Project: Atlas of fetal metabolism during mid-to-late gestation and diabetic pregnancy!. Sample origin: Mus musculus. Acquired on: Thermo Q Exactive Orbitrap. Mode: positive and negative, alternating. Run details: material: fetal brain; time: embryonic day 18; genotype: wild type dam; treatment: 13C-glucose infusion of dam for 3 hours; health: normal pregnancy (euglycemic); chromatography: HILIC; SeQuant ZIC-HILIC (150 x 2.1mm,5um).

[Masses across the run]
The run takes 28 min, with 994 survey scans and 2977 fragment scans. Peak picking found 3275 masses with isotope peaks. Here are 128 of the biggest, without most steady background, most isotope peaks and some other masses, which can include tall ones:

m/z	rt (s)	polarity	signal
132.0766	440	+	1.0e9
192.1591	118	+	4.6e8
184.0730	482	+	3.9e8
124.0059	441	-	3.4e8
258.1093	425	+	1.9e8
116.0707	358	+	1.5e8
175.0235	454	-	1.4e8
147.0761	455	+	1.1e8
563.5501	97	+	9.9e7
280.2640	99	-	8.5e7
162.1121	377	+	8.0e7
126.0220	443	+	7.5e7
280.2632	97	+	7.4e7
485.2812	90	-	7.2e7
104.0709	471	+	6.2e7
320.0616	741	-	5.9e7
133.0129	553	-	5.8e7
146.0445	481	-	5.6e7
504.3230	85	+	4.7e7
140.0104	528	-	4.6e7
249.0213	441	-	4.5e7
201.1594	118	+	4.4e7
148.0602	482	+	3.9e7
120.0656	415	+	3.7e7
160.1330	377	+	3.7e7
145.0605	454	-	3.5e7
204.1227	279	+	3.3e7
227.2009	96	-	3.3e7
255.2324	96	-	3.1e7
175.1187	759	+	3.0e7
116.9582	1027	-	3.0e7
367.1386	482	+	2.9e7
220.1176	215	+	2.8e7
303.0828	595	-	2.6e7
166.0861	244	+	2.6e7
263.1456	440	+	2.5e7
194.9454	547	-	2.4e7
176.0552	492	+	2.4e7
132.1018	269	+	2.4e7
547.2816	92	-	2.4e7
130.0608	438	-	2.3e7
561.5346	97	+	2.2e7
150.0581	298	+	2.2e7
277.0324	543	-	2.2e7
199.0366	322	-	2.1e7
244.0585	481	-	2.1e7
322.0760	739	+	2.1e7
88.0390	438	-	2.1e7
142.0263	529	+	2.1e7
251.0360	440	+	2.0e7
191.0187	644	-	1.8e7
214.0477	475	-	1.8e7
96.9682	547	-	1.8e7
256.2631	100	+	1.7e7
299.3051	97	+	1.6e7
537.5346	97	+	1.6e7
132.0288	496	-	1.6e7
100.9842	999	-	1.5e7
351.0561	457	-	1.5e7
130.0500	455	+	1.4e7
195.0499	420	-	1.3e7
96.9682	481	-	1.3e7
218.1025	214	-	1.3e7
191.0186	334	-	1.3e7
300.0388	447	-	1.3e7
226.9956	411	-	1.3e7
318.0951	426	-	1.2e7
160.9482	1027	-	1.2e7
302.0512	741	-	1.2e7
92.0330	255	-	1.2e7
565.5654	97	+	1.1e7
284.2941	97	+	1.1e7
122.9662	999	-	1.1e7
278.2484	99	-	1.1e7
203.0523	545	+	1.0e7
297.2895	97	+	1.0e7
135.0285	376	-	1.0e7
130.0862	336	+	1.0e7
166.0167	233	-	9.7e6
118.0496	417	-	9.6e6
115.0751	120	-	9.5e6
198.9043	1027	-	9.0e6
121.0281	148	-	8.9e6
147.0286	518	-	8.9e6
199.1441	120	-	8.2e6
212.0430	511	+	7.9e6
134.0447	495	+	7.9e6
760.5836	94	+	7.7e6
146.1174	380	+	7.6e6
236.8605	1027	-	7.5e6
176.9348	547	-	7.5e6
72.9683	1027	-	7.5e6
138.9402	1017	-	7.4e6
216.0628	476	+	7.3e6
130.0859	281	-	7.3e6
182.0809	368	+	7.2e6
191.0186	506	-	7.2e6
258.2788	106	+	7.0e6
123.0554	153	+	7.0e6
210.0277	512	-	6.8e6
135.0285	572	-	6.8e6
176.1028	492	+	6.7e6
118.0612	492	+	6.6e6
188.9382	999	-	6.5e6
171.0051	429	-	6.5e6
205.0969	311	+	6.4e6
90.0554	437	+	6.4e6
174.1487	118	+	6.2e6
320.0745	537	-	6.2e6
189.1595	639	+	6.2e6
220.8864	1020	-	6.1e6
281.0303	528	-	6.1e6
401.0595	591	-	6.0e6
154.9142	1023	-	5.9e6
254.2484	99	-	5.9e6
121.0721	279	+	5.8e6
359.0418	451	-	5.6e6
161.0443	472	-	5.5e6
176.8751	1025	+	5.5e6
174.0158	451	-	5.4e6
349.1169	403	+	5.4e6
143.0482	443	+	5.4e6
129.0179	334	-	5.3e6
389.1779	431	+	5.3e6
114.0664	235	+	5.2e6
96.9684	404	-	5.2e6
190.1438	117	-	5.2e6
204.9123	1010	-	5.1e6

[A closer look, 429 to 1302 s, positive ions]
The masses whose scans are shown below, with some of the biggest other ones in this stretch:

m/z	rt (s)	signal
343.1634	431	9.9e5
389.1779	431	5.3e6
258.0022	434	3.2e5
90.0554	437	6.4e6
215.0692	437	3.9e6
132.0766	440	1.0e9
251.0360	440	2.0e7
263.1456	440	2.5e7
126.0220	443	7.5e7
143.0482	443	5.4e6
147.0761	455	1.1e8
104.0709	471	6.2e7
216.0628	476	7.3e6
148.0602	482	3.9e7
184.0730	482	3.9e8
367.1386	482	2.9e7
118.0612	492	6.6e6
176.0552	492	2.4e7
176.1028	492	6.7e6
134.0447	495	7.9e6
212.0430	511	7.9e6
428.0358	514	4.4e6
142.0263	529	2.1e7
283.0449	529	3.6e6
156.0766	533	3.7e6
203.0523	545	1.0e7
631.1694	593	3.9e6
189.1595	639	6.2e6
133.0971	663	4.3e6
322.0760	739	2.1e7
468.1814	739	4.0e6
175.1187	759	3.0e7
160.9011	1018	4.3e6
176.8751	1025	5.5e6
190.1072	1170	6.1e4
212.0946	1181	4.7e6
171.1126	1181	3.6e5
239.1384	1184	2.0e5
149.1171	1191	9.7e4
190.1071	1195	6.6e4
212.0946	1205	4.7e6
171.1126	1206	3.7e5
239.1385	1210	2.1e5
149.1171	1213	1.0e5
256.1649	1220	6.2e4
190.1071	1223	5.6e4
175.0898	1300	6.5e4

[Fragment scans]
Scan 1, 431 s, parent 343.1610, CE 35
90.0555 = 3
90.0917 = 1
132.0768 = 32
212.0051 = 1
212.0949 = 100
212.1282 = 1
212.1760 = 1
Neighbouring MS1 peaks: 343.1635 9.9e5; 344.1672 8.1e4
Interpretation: Formula candidates: C14H23N4O6+ 0.44.

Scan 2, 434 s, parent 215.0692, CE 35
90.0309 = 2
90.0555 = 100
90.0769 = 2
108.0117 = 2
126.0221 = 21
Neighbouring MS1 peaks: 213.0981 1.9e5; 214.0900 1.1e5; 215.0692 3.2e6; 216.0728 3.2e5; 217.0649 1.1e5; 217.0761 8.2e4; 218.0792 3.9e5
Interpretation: Formula candidates: C5H15N2O5S+ 0.79. Top candidate: [M+H]+ of C5H14N2O5S. Under C5H15N2O5S+: peaks explained: 126.0221 C2H8NO3S+, 90.0555 C3H8NO2+.

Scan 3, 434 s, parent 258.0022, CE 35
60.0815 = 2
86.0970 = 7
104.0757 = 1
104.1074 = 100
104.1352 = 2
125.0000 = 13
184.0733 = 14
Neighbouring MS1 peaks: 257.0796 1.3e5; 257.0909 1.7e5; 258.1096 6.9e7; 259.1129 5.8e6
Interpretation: No annotation. The spectrum may be mixed.

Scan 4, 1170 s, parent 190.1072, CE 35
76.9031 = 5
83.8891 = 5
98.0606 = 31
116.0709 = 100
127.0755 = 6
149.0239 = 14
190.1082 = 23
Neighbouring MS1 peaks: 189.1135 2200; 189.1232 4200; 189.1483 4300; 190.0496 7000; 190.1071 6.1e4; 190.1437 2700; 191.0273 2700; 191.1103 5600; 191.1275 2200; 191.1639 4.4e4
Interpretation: Ion formula C8H16NO4+; adduct and structure open.
Peak assignments: 190.1082 C8H16NO4+ precursor | 127.0755 C7H11O2+ (loss of CH5NO2) | 116.0709 C5H10NO2+ (loss of C3H6O2) | 98.0606 C5H8NO+ (loss of C3H8O3)

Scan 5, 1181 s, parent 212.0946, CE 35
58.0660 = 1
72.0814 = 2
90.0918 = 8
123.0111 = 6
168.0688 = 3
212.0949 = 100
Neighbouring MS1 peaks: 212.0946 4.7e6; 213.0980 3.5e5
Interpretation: Ion formula C7H18NO4S+; adduct and structure open. Likely class: Organic sulfonic acids and derivatives.
Peak assignments: 212.0949 C7H18NO4S+ precursor | 168.0688 C5H14NO3S+ (loss of C2H4O) | 123.0111 C3H7O3S+ (loss of C4H11NO) | 90.0918 C4H12NO+ | 72.0814 C4H10N+ | 58.0660 C3H8N+

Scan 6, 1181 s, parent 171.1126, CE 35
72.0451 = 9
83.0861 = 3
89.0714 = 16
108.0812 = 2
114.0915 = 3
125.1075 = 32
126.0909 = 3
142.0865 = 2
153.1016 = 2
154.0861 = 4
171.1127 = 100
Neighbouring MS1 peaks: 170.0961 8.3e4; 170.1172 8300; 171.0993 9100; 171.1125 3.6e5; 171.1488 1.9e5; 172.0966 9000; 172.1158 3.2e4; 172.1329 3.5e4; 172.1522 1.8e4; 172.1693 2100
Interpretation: Ion formula C8H15N2O2+; adduct and structure open.
Peak assignments: 171.1127 C8H15N2O2+ precursor | 154.0861 C8H12NO2+ (loss of NH3) | 153.1016 C8H13N2O+ (loss of H2O) | 142.0865 C7H12NO2+ (loss of CH3N) | 126.0909 C7H12NO+ (loss of CH3NO) | 125.1075 C7H13N2+ (loss of CH2O2) | 114.0915 C6H12NO+ (loss of C2H3NO) | 108.0812 C7H10N+ (loss of CH5NO2) | 89.0714 C3H9N2O+ (loss of C5H6O) | 83.0861 C6H11+ (loss of C2H4N2O2) | 72.0451 C3H6NO+ (loss of C5H9NO)
Structure candidates for C8H14N2O2 [M+H]+, most likely first: 1,5-diazecane-2,6-dione, O=C1CCCCNC(=O)CCN1: 0.10 | something else: 0.90

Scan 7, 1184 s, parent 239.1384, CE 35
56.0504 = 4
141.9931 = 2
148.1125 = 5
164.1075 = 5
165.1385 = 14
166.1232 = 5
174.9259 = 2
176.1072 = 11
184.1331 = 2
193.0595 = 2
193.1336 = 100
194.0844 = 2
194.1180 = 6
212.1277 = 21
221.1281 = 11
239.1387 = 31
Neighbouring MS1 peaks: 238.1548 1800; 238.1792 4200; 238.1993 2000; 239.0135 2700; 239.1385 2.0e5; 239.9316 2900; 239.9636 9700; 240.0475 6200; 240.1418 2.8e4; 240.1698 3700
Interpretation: Ion formula C12H19N2O3+; adduct and structure open. Likely class: Carboxylic acids and derivatives.
Peak assignments: 239.1387 C12H19N2O3+ precursor | 221.1281 C12H17N2O2+ (loss of H2O) | 212.1277 C11H18NO3+ (loss of HCN) | 194.1180 C11H16NO2+ (loss of CH3NO) | 193.1336 C11H17N2O+ (loss of CH2O2) | 176.1072 C11H14NO+ (loss of CH5NO2) | 166.1232 C10H16NO+ (loss of C2H3NO2) | 165.1385 C10H17N2+ (loss of C2H2O3) | 164.1075 C10H14NO+ (loss of C2H5NO2) | 148.1125 C10H14N+ (loss of C2H5NO3) | 56.0504 C3H6N+

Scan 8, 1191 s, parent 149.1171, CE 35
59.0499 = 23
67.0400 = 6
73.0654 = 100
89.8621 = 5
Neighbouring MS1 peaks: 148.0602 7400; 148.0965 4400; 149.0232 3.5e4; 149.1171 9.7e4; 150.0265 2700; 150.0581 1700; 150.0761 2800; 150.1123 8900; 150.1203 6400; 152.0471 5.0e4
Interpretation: Ion formula C7H17O3+; adduct and structure open. Likely class: Organooxygen compounds.
Peak assignments: 73.0654 C4H9O+ (loss of C3H8O2) | 59.0499 C3H7O+ (loss of C4H10O2)
Structure candidates for C7H16O3 [M+H]+, most likely first: 1-(1-methoxypropan-2-yloxy)propan-2-ol, COCC(C)OCC(C)O: 0.10 | something else: 0.90

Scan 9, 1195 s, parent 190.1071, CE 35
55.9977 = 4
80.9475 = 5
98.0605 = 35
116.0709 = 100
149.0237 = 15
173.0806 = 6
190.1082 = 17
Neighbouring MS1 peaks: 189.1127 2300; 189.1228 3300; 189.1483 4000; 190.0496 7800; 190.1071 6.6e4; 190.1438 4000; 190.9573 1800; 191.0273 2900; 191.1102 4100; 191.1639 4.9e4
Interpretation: Ion formula C8H16NO4+; adduct and structure open. Likely class: Carboxylic acids and derivatives.
Peak assignments: 190.1082 C8H16NO4+ precursor | 173.0806 C8H13O4+ (loss of NH3) | 116.0709 C5H10NO2+ (loss of C3H6O2) | 98.0605 C5H8NO+ (loss of C3H8O3)

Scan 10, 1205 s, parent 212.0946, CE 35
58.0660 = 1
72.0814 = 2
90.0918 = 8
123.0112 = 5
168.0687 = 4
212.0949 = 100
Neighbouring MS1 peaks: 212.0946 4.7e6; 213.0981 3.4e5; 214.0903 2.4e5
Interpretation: Ion formula C7H18NO4S+; adduct and structure open. Likely class: Organic sulfonic acids and derivatives.
Peak assignments: 212.0949 C7H18NO4S+ precursor | 168.0687 C5H14NO3S+ (loss of C2H4O) | 123.0112 C3H7O3S+ (loss of C4H11NO) | 90.0918 C4H12NO+ | 72.0814 C4H10N+ | 58.0660 C3H8N+

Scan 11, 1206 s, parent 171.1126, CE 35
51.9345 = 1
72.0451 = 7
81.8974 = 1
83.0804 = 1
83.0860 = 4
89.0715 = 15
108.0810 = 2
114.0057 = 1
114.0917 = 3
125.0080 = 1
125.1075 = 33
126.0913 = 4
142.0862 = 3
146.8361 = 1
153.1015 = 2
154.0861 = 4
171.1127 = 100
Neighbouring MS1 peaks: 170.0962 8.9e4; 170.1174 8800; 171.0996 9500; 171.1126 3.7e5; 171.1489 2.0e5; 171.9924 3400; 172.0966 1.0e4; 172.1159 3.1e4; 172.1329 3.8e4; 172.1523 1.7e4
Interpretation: Ion formula C8H15N2O2+; adduct and structure open.
Peak assignments: 171.1127 C8H15N2O2+ precursor | 154.0861 C8H12NO2+ (loss of NH3) | 153.1015 C8H13N2O+ (loss of H2O) | 142.0862 C7H12NO2+ (loss of CH3N) | 126.0913 C7H12NO+ (loss of CH3NO) | 125.1075 C7H13N2+ (loss of CH2O2) | 114.0917 C6H12NO+ (loss of C2H3NO) | 108.0810 C7H10N+ (loss of CH5NO2) | 89.0715 C3H9N2O+ (loss of C5H6O) | 83.0860 C6H11+ (loss of C2H4N2O2) | 72.0451 C3H6NO+ (loss of C5H9NO)
Structure candidates for C8H14N2O2 [M+H]+, most likely first: 1,5-diazecane-2,6-dione, O=C1CCCCNC(=O)CCN1: 0.10 | something else: 0.90

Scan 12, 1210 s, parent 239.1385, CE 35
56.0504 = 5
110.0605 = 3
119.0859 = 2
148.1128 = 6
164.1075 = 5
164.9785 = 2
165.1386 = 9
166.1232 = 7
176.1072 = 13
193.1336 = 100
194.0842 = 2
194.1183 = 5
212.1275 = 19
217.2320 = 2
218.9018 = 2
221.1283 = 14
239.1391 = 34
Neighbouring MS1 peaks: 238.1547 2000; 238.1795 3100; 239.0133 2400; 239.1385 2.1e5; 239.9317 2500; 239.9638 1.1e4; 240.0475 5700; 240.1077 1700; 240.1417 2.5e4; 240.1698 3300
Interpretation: Ion formula C12H19N2O3+; adduct and structure open.
Peak assignments: 239.1391 C12H19N2O3+ precursor | 221.1283 C12H17N2O2+ (loss of H2O) | 212.1275 C11H18NO3+ (loss of HCN) | 194.1183 C11H16NO2+ (loss of CH3NO) | 193.1336 C11H17N2O+ (loss of CH2O2) | 176.1072 C11H14NO+ (loss of CH5NO2) | 166.1232 C10H16NO+ (loss of C2H3NO2) | 165.1386 C10H17N2+ (loss of C2H2O3) | 164.1075 C10H14NO+ (loss of C2H5NO2) | 148.1128 C10H14N+ (loss of C2H5NO3) | 56.0504 C3H6N+
Structure candidates for C12H18N2O3 [M+H]+, most likely first: O=C(O)C1C2CNCC(C2)C2CCCC(=O)N21: 0.04 | 2-amino-6-(2-formyl-5-methylpyrrol-1-yl)hexanoic acid, Cc1ccc(C=O)n1CCCCC(N)C(=O)O (in silico): 0.04 | O=C(O)C1CC2(CN1)CC1(CCCC1)NC2=O: 0.03 | something else: 0.89

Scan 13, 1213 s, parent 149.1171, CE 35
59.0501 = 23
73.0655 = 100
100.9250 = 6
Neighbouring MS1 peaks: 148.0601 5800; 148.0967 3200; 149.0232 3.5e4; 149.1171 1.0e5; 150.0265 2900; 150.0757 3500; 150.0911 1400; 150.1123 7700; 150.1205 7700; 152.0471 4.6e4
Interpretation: Ion formula C7H17O3+; adduct and structure open.
Peak assignments: 73.0655 C4H9O+ (loss of C3H8O2) | 59.0501 C3H7O+ (loss of C4H10O2)

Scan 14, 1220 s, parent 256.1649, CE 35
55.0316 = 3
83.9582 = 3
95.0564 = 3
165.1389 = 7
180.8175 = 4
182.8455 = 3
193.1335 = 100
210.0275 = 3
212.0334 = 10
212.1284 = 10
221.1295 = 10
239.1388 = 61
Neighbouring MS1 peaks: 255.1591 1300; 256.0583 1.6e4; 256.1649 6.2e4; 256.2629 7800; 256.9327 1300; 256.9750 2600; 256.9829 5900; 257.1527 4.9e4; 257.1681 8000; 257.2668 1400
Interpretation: Likely formula C12H18N2O3 ([M+NH4]+, ion C12H22N3O3+).
Peak assignments: 239.1388 C12H19N2O3+ (loss of NH3) | 221.1295 C12H17N2O2+ (loss of H2O + NH3) | 212.1284 C11H18NO3+ (loss of CH4N2) | 193.1335 C11H17N2O+ (loss of CH5NO2) | 165.1389 C10H17N2+ (loss of C2H5NO3)

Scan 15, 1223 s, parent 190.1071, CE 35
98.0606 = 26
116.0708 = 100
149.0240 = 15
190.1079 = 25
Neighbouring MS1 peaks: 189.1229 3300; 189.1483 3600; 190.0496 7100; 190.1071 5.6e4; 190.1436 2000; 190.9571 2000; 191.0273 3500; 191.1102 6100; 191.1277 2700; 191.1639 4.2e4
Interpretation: Ion formula C8H16NO4+; adduct and structure open. Likely class: Carboxylic acids and derivatives.
Peak assignments: 190.1079 C8H16NO4+ precursor | 116.0708 C5H10NO2+ (loss of C3H6O2) | 98.0606 C5H8NO+ (loss of C3H8O3)

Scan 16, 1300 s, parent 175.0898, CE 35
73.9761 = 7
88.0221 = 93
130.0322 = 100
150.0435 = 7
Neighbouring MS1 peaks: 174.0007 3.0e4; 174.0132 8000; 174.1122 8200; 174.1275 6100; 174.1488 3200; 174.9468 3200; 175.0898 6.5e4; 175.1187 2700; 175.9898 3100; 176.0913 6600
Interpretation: [M+H]+ of C7H14N2OS; best candidate, uncertain: N,N-dimethylmorpholine-4-carbothioamide, CN(C)C(=S)N1CCOCC1. This scan alone may not settle the call.
Peak assignments: 130.0322 C5H8NOS+ (loss of C2H7N) | 88.0221 C3H6NS+ (loss of C4H9NO)
Structure candidates for C7H14N2OS [M+H]+, most likely first: N,N-dimethylmorpholine-4-carbothioamide, CN(C)C(=S)N1CCOCC1: 0.55 | something else: 0.45

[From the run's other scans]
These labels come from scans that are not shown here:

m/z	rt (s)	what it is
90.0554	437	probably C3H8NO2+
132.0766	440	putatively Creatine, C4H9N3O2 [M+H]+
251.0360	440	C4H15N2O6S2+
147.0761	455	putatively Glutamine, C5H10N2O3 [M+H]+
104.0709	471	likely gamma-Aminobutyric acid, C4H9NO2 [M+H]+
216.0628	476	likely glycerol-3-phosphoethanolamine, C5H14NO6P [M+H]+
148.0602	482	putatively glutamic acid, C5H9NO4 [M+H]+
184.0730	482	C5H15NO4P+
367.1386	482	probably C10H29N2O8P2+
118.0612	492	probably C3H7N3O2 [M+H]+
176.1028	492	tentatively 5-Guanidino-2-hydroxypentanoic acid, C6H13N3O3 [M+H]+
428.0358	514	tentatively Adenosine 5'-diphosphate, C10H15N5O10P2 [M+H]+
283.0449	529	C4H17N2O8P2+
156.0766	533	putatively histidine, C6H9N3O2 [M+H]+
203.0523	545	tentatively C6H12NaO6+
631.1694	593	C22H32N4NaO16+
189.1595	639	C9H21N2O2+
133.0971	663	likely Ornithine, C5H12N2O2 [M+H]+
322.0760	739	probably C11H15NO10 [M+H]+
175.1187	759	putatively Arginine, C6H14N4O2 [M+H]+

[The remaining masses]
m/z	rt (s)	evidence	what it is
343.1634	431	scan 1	unassigned
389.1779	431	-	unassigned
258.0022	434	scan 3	unassigned
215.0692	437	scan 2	unassigned
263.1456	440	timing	probably [2M+H]+ of the molecule that gives 132.0766 (putatively Creatine)
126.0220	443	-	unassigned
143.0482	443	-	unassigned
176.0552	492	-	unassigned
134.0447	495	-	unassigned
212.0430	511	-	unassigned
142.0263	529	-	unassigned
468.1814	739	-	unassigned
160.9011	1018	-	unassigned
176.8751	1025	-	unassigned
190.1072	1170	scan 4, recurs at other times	C8H16NO4+ (perhaps background, or a peak's tail)
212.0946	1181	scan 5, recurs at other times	C7H18NO4S+ (perhaps background, or a peak's tail)
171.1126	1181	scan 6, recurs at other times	C8H15N2O2+ (perhaps background, or a peak's tail)
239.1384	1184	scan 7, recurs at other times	C12H19N2O3+ (perhaps background, or a peak's tail)
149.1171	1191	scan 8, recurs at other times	C7H17O3+ (perhaps background, or a peak's tail)
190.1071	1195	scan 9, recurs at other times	C8H16NO4+ (perhaps background, or a peak's tail)
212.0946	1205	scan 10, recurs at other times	C7H18NO4S+ (perhaps background, or a peak's tail)
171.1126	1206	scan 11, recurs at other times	C8H15N2O2+ (perhaps background, or a peak's tail)
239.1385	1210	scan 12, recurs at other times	C12H19N2O3+ (perhaps background, or a peak's tail)
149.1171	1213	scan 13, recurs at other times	C7H17O3+ (perhaps background, or a peak's tail)
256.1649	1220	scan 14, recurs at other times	probably C12H18N2O3 [M+NH4]+ (perhaps background, or a peak's tail)
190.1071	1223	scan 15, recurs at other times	C8H16NO4+ (perhaps background, or a peak's tail)
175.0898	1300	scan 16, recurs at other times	tentatively N,N-dimethylmorpholine-4-carbothioamide, C7H14N2OS [M+H]+ (perhaps background, or a peak's tail)

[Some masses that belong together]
- At 440 s, 2 masses probably come from one molecule, putatively Creatine (C4H9N3O2): 132.0766 [M+H]+ and 263.1456 [2M+H]+.